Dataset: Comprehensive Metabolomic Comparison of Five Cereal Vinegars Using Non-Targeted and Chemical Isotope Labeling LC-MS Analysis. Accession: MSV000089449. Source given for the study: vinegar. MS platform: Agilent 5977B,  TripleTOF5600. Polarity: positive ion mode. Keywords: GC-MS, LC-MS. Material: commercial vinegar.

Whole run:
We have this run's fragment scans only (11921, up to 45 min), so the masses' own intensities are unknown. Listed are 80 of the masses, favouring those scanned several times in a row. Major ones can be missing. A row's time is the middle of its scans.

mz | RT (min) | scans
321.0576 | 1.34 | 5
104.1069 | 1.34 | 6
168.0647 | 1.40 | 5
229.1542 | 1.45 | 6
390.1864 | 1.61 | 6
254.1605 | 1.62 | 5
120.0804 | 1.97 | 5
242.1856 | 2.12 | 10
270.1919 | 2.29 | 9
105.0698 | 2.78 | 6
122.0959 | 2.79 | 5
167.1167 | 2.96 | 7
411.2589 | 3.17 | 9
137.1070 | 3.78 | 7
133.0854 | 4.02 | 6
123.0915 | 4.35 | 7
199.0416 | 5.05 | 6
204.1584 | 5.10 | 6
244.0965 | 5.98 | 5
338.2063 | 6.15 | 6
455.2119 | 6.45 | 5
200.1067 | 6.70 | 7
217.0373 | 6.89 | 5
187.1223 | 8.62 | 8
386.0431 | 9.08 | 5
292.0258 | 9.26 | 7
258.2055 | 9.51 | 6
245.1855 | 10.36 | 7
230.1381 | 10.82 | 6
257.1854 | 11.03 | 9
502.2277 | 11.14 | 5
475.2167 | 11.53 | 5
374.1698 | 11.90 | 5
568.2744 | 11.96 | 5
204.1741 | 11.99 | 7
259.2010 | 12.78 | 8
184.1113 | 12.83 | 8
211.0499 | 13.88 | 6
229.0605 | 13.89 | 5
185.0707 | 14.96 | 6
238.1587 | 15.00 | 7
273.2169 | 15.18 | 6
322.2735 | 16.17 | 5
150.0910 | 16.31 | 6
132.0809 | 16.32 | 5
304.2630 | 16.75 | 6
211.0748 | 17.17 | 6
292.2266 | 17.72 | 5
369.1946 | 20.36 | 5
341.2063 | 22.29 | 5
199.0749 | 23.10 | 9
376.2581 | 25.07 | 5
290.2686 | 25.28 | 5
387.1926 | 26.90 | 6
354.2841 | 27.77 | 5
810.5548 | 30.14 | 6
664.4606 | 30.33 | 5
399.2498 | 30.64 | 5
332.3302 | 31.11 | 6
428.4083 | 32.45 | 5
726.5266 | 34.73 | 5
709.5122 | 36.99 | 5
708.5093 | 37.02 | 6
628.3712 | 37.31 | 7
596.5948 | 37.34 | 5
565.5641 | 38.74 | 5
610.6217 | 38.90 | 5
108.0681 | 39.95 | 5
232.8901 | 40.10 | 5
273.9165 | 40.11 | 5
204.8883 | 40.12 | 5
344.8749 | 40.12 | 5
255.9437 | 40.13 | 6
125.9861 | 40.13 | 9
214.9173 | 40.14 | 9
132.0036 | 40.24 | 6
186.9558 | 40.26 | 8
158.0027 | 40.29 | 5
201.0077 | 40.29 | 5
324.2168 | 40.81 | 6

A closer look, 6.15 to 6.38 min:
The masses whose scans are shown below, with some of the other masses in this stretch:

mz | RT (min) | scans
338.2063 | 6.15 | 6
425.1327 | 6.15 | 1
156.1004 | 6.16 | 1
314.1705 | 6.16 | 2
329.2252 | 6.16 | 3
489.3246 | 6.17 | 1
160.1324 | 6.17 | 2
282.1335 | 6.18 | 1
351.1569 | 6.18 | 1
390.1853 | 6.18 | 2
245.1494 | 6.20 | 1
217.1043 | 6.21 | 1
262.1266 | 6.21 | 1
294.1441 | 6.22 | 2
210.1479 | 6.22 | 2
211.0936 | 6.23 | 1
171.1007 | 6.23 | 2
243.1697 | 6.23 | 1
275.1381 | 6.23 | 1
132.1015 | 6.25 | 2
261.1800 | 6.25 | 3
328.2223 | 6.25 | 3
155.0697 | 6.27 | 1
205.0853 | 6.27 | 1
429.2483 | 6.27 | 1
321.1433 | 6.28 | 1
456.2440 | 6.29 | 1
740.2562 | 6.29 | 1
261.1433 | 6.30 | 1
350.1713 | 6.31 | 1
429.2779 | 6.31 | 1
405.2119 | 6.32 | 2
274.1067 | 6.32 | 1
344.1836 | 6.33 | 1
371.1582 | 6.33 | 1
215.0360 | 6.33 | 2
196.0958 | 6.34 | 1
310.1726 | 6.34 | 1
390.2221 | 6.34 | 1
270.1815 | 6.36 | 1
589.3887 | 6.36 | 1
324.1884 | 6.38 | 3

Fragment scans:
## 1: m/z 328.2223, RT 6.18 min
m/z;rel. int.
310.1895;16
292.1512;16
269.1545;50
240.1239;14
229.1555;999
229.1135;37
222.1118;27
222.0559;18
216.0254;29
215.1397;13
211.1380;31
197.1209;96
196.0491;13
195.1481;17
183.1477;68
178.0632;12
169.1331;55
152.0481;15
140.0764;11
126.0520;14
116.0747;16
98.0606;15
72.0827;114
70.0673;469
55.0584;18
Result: Ion formula probably C16H30N3O4+. This ion alone may not settle the call.
Peaks:
m/z 229.1555 C11H21N2O3+ (C5H9NO lost)
m/z 169.1331 C9H17N2O+

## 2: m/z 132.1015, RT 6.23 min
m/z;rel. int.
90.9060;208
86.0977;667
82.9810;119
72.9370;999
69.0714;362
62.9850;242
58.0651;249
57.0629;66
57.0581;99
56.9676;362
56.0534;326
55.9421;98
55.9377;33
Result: The ion is C6H14NO2+. Much of the strong signal is not assigned to this ion.

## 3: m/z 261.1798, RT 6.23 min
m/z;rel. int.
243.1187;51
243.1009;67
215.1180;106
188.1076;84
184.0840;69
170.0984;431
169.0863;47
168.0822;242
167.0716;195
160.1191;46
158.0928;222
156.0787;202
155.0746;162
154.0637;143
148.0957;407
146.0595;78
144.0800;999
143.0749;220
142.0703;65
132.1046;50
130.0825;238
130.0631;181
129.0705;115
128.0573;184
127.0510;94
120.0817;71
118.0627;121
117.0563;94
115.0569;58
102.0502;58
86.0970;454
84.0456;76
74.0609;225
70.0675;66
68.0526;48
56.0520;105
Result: Likely formula C12H24N2O4 ([M+H]+, ion C12H25N2O4+). Likely class: Carboxylic acids and derivatives.
Peaks:
m/z 144.0800 C10H10N+
m/z 129.0705 C10H9+
m/z 127.0510 C5H7N2O2+
m/z 120.0817 C8H10N+
m/z 86.0970 C5H12N+
m/z 84.0456 C4H6NO+
m/z 74.0609 C3H8NO+

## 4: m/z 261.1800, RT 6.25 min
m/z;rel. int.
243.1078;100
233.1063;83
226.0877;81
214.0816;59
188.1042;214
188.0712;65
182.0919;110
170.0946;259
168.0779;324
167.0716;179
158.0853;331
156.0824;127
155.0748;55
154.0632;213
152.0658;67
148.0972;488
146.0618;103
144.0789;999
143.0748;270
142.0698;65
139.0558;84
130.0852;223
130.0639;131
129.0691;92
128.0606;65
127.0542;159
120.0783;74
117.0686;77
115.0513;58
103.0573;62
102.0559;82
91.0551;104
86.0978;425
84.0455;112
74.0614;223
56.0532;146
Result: Likely formula C12H24N2O4 ([M+H]+, ion C12H25N2O4+). Likely class: Carboxylic acids and derivatives.
Peaks:
m/z 168.0779 C9H12O3+•
m/z 148.0972 C6H14NO3+
m/z 130.0852 C6H12NO2+
m/z 129.0691 C10H9+
m/z 127.0542 C10H7+
m/z 115.0513 C4H7N2O2+
m/z 102.0559 C4H8NO2+
m/z 91.0551 C7H7+
m/z 84.0455 C4H6NO+

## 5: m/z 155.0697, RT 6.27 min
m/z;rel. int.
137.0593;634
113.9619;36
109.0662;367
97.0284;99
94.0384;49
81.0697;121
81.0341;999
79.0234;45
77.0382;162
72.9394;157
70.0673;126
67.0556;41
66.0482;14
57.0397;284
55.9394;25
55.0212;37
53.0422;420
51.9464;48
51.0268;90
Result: Likely formula C8H10O3 ([M+H]+, ion C8H11O3+).
Peaks:
m/z 137.0593 C8H9O2+ (H2O lost)
m/z 97.0284 C5H5O2+ (C3H6O lost)
m/z 81.0697 C6H9+ (C2H2O3 lost)
m/z 81.0341 C5H5O+ (C3H6O2 lost)
m/z 77.0382 C6H5+ (C2H6O3 lost)

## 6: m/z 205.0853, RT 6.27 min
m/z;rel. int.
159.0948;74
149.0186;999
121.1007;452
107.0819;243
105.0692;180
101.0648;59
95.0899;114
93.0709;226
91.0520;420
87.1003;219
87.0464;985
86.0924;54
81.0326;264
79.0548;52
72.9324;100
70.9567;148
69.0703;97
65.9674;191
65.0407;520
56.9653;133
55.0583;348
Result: Ion formula probably C12H13O3+. Much of the strong signal is not assigned to this ion.

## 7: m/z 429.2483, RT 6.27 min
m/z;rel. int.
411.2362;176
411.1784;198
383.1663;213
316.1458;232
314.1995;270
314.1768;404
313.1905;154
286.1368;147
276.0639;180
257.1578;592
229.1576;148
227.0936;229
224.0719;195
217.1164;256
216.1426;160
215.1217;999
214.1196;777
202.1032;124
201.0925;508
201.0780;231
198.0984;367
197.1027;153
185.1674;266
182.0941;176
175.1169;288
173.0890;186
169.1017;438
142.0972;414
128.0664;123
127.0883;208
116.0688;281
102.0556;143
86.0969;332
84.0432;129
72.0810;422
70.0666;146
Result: Fragments with one fitting formula: 169.1017 C13H13+, 102.0556 C4H8NO2+, 86.0969 C5H12N+, 72.0810 C4H10N+. Often a marker: 86.0969 (leucine or isoleucine immonium); isomers are possible.

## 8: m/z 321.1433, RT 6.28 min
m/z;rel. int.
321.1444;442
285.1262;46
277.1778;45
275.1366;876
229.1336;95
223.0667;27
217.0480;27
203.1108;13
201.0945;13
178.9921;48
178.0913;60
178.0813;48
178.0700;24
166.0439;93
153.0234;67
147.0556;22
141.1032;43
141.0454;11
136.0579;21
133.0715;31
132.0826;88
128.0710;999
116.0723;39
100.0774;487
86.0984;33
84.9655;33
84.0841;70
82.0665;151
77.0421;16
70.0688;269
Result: Ion formula probably C16H21N2O5+. A better scan would help confirm this.

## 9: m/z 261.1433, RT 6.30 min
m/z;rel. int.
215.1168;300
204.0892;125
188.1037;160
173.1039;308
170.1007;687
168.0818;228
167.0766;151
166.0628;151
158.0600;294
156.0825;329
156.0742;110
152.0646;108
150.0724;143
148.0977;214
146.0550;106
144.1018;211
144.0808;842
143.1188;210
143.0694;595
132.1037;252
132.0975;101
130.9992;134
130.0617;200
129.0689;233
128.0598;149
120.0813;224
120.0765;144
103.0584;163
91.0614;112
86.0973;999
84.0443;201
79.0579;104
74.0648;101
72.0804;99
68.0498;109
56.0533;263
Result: Ion formula probably C11H21N2O5+. The call may need more than this one scan.
Peaks:
m/z 166.0628 C9H10O3+•
m/z 158.0600 C10H8NO+
m/z 148.0977 C6H14NO3+
m/z 144.1018 C7H14NO2+
m/z 144.0808 C10H10N+
m/z 143.1188 C7H15N2O+
m/z 143.0694 C7H11O3+
m/z 129.0689 C10H9+
m/z 120.0813 C8H10N+
m/z 86.0973 C5H12N+
m/z 84.0443 C4H6NO+
m/z 72.0804 C4H10N+
m/z 68.0498 C4H6N+

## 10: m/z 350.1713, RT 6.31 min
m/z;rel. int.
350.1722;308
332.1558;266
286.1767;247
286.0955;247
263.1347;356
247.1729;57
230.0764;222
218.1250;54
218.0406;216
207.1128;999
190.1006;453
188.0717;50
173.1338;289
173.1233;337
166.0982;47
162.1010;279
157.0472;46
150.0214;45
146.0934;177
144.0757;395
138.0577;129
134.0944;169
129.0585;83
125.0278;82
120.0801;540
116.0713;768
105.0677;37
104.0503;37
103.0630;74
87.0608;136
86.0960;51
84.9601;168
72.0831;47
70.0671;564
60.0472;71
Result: Likely formula C17H23N3O5 ([M+H]+, ion C17H24N3O5+). Likely class: Carboxylic acids and derivatives.
Peaks:
m/z 350.1722 C17H24N3O5+ (precursor)
m/z 286.0955 C15H14N2O4+•
m/z 230.0764 C8H12N3O5+
m/z 207.1128 C11H15N2O2+
m/z 188.0717 C11H10NO2+
m/z 173.1338 C13H17+
m/z 166.0982 C8H12N3O+
m/z 146.0934 C5H12N3O2+
m/z 120.0801 C8H10N+
m/z 116.0713 C5H10NO2+
m/z 86.0960 C5H12N+
Possible structures for C17H23N3O5 [M+H]+ (probability):
Ser-Phe-Pro, NC(CO)C(=O)NC(Cc1ccccc1)C(=O)N1CCCC1C(=O)O: 0.38
Phe-Ser-Pro, NC(Cc1ccccc1)C(=O)NC(CO)C(=O)N1CCCC1C(=O)O: 0.13
Ala-Tyr-Pro, CC(N)C(=O)NC(Cc1ccc(O)cc1)C(=O)N1CCCC1C(=O)O: 0.07
Tyr-Ala-Pro, CC(NC(=O)C(N)Cc1ccc(O)cc1)C(=O)N1CCCC1C(=O)O: 0.06
none of these: 0.36

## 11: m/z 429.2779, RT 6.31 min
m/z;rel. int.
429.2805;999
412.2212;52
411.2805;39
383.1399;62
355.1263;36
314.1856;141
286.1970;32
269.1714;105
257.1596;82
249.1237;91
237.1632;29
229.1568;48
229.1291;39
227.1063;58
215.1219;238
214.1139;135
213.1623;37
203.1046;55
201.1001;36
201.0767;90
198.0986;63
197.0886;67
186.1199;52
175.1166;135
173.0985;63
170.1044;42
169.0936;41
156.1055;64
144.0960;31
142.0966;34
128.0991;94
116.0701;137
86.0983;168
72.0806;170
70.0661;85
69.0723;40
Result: Fragments with one fitting formula: 116.0701 C5H10NO2+, 72.0806 C4H10N+, 70.0661 C4H8N+. Often a marker: 70.0661 (proline immonium); isomers are possible.

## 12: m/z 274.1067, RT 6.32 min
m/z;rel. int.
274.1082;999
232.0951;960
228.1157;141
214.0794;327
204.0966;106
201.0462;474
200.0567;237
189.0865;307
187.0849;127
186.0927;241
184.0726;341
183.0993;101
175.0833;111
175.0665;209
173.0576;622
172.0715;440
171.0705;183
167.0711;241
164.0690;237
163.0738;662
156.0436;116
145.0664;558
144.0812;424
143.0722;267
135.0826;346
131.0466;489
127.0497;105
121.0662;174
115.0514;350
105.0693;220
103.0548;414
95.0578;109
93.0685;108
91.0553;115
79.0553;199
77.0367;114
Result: Losses from the precursor: C5H7NO3 to 145.0664. Fragments with one fitting formula: 144.0812 C10H10N+, 127.0497 C5H7N2O2+, 103.0548 C8H7+, 91.0553 C7H7+, 79.0553 C6H7+.

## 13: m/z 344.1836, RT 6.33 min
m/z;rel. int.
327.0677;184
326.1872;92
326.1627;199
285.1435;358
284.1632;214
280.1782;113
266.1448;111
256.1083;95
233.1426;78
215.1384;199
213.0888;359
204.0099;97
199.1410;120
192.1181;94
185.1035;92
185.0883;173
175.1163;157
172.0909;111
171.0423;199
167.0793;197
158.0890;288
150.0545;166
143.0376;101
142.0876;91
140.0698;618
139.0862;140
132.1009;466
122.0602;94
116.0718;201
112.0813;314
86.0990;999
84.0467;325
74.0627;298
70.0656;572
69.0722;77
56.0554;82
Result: Losses from the precursor: C2H4O2 to 284.1632. Fragments with one fitting formula: 116.0718 C5H10NO2+, 70.0656 C4H8N+. Often a marker: 70.0656 (proline immonium); isomers are possible.

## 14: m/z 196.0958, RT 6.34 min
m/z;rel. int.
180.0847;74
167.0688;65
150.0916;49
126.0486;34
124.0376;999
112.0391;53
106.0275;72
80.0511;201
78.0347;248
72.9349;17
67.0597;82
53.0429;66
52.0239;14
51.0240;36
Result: The ion is C10H14NO3+. This ion alone may not settle the call. Much of the strong signal is not assigned to this ion.

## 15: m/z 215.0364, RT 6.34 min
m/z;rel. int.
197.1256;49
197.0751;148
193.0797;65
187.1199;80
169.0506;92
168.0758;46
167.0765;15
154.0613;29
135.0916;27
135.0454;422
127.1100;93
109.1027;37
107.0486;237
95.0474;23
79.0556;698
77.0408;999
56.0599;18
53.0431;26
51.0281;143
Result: Ion formula probably C9H11O4S+. The call may need more than this one scan.

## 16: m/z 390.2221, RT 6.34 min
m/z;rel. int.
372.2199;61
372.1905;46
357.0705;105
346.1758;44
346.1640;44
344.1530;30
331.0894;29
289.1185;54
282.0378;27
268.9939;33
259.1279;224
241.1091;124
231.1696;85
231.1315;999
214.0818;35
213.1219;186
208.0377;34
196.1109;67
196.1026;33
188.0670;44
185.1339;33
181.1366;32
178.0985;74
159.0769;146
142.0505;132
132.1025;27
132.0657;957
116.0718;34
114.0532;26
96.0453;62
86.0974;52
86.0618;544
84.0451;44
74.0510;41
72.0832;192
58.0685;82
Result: Likely formula C17H31N3O7 ([M+H]+, ion C17H32N3O7+).

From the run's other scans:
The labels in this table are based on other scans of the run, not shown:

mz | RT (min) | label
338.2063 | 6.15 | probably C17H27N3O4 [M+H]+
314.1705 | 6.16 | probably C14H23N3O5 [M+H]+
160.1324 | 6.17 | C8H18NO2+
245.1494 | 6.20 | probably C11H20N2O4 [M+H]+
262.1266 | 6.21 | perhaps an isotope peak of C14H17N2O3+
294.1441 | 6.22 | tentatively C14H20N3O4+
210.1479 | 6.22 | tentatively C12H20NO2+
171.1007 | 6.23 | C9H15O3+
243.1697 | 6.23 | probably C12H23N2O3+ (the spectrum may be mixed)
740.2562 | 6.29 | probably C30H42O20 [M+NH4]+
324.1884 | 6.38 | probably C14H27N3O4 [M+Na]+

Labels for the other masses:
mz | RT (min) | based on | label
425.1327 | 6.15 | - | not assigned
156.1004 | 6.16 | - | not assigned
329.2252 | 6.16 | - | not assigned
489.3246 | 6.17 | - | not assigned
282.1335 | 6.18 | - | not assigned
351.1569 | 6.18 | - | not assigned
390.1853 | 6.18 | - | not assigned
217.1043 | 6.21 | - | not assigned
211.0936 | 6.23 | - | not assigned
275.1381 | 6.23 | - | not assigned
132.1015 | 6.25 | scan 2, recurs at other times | probably C6H14NO2+ (the spectrum may be mixed) (perhaps background, or a peak's tail)
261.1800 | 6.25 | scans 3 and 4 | probably C12H24N2O4 [M+H]+
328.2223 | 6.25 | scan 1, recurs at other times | tentatively C16H30N3O4+ (perhaps background, or a peak's tail)
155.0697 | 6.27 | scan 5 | probably C8H10O3 [M+H]+
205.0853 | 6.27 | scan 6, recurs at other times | tentatively C12H13O3+ (the spectrum may be mixed) (perhaps background, or a peak's tail)
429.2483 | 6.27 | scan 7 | not assigned
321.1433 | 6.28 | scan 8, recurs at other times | tentatively C16H21N2O5+ (perhaps background, or a peak's tail)
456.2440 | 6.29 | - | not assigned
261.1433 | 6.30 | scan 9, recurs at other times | tentatively C11H21N2O5+ (perhaps background, or a peak's tail)
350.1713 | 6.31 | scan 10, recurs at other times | probably C17H23N3O5 [M+H]+ (perhaps background, or a peak's tail)
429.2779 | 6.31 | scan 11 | not assigned
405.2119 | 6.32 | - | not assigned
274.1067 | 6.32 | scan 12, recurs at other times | not assigned (perhaps background, or a peak's tail)
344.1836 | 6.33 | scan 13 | not assigned
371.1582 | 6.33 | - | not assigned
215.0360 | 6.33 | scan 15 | tentatively C9H11O4S+
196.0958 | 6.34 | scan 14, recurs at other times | probably C10H14NO3+ (the spectrum may be mixed) (perhaps background, or a peak's tail)
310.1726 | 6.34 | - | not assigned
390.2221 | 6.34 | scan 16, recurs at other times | probably C17H31N3O7 [M+H]+ (perhaps background, or a peak's tail)
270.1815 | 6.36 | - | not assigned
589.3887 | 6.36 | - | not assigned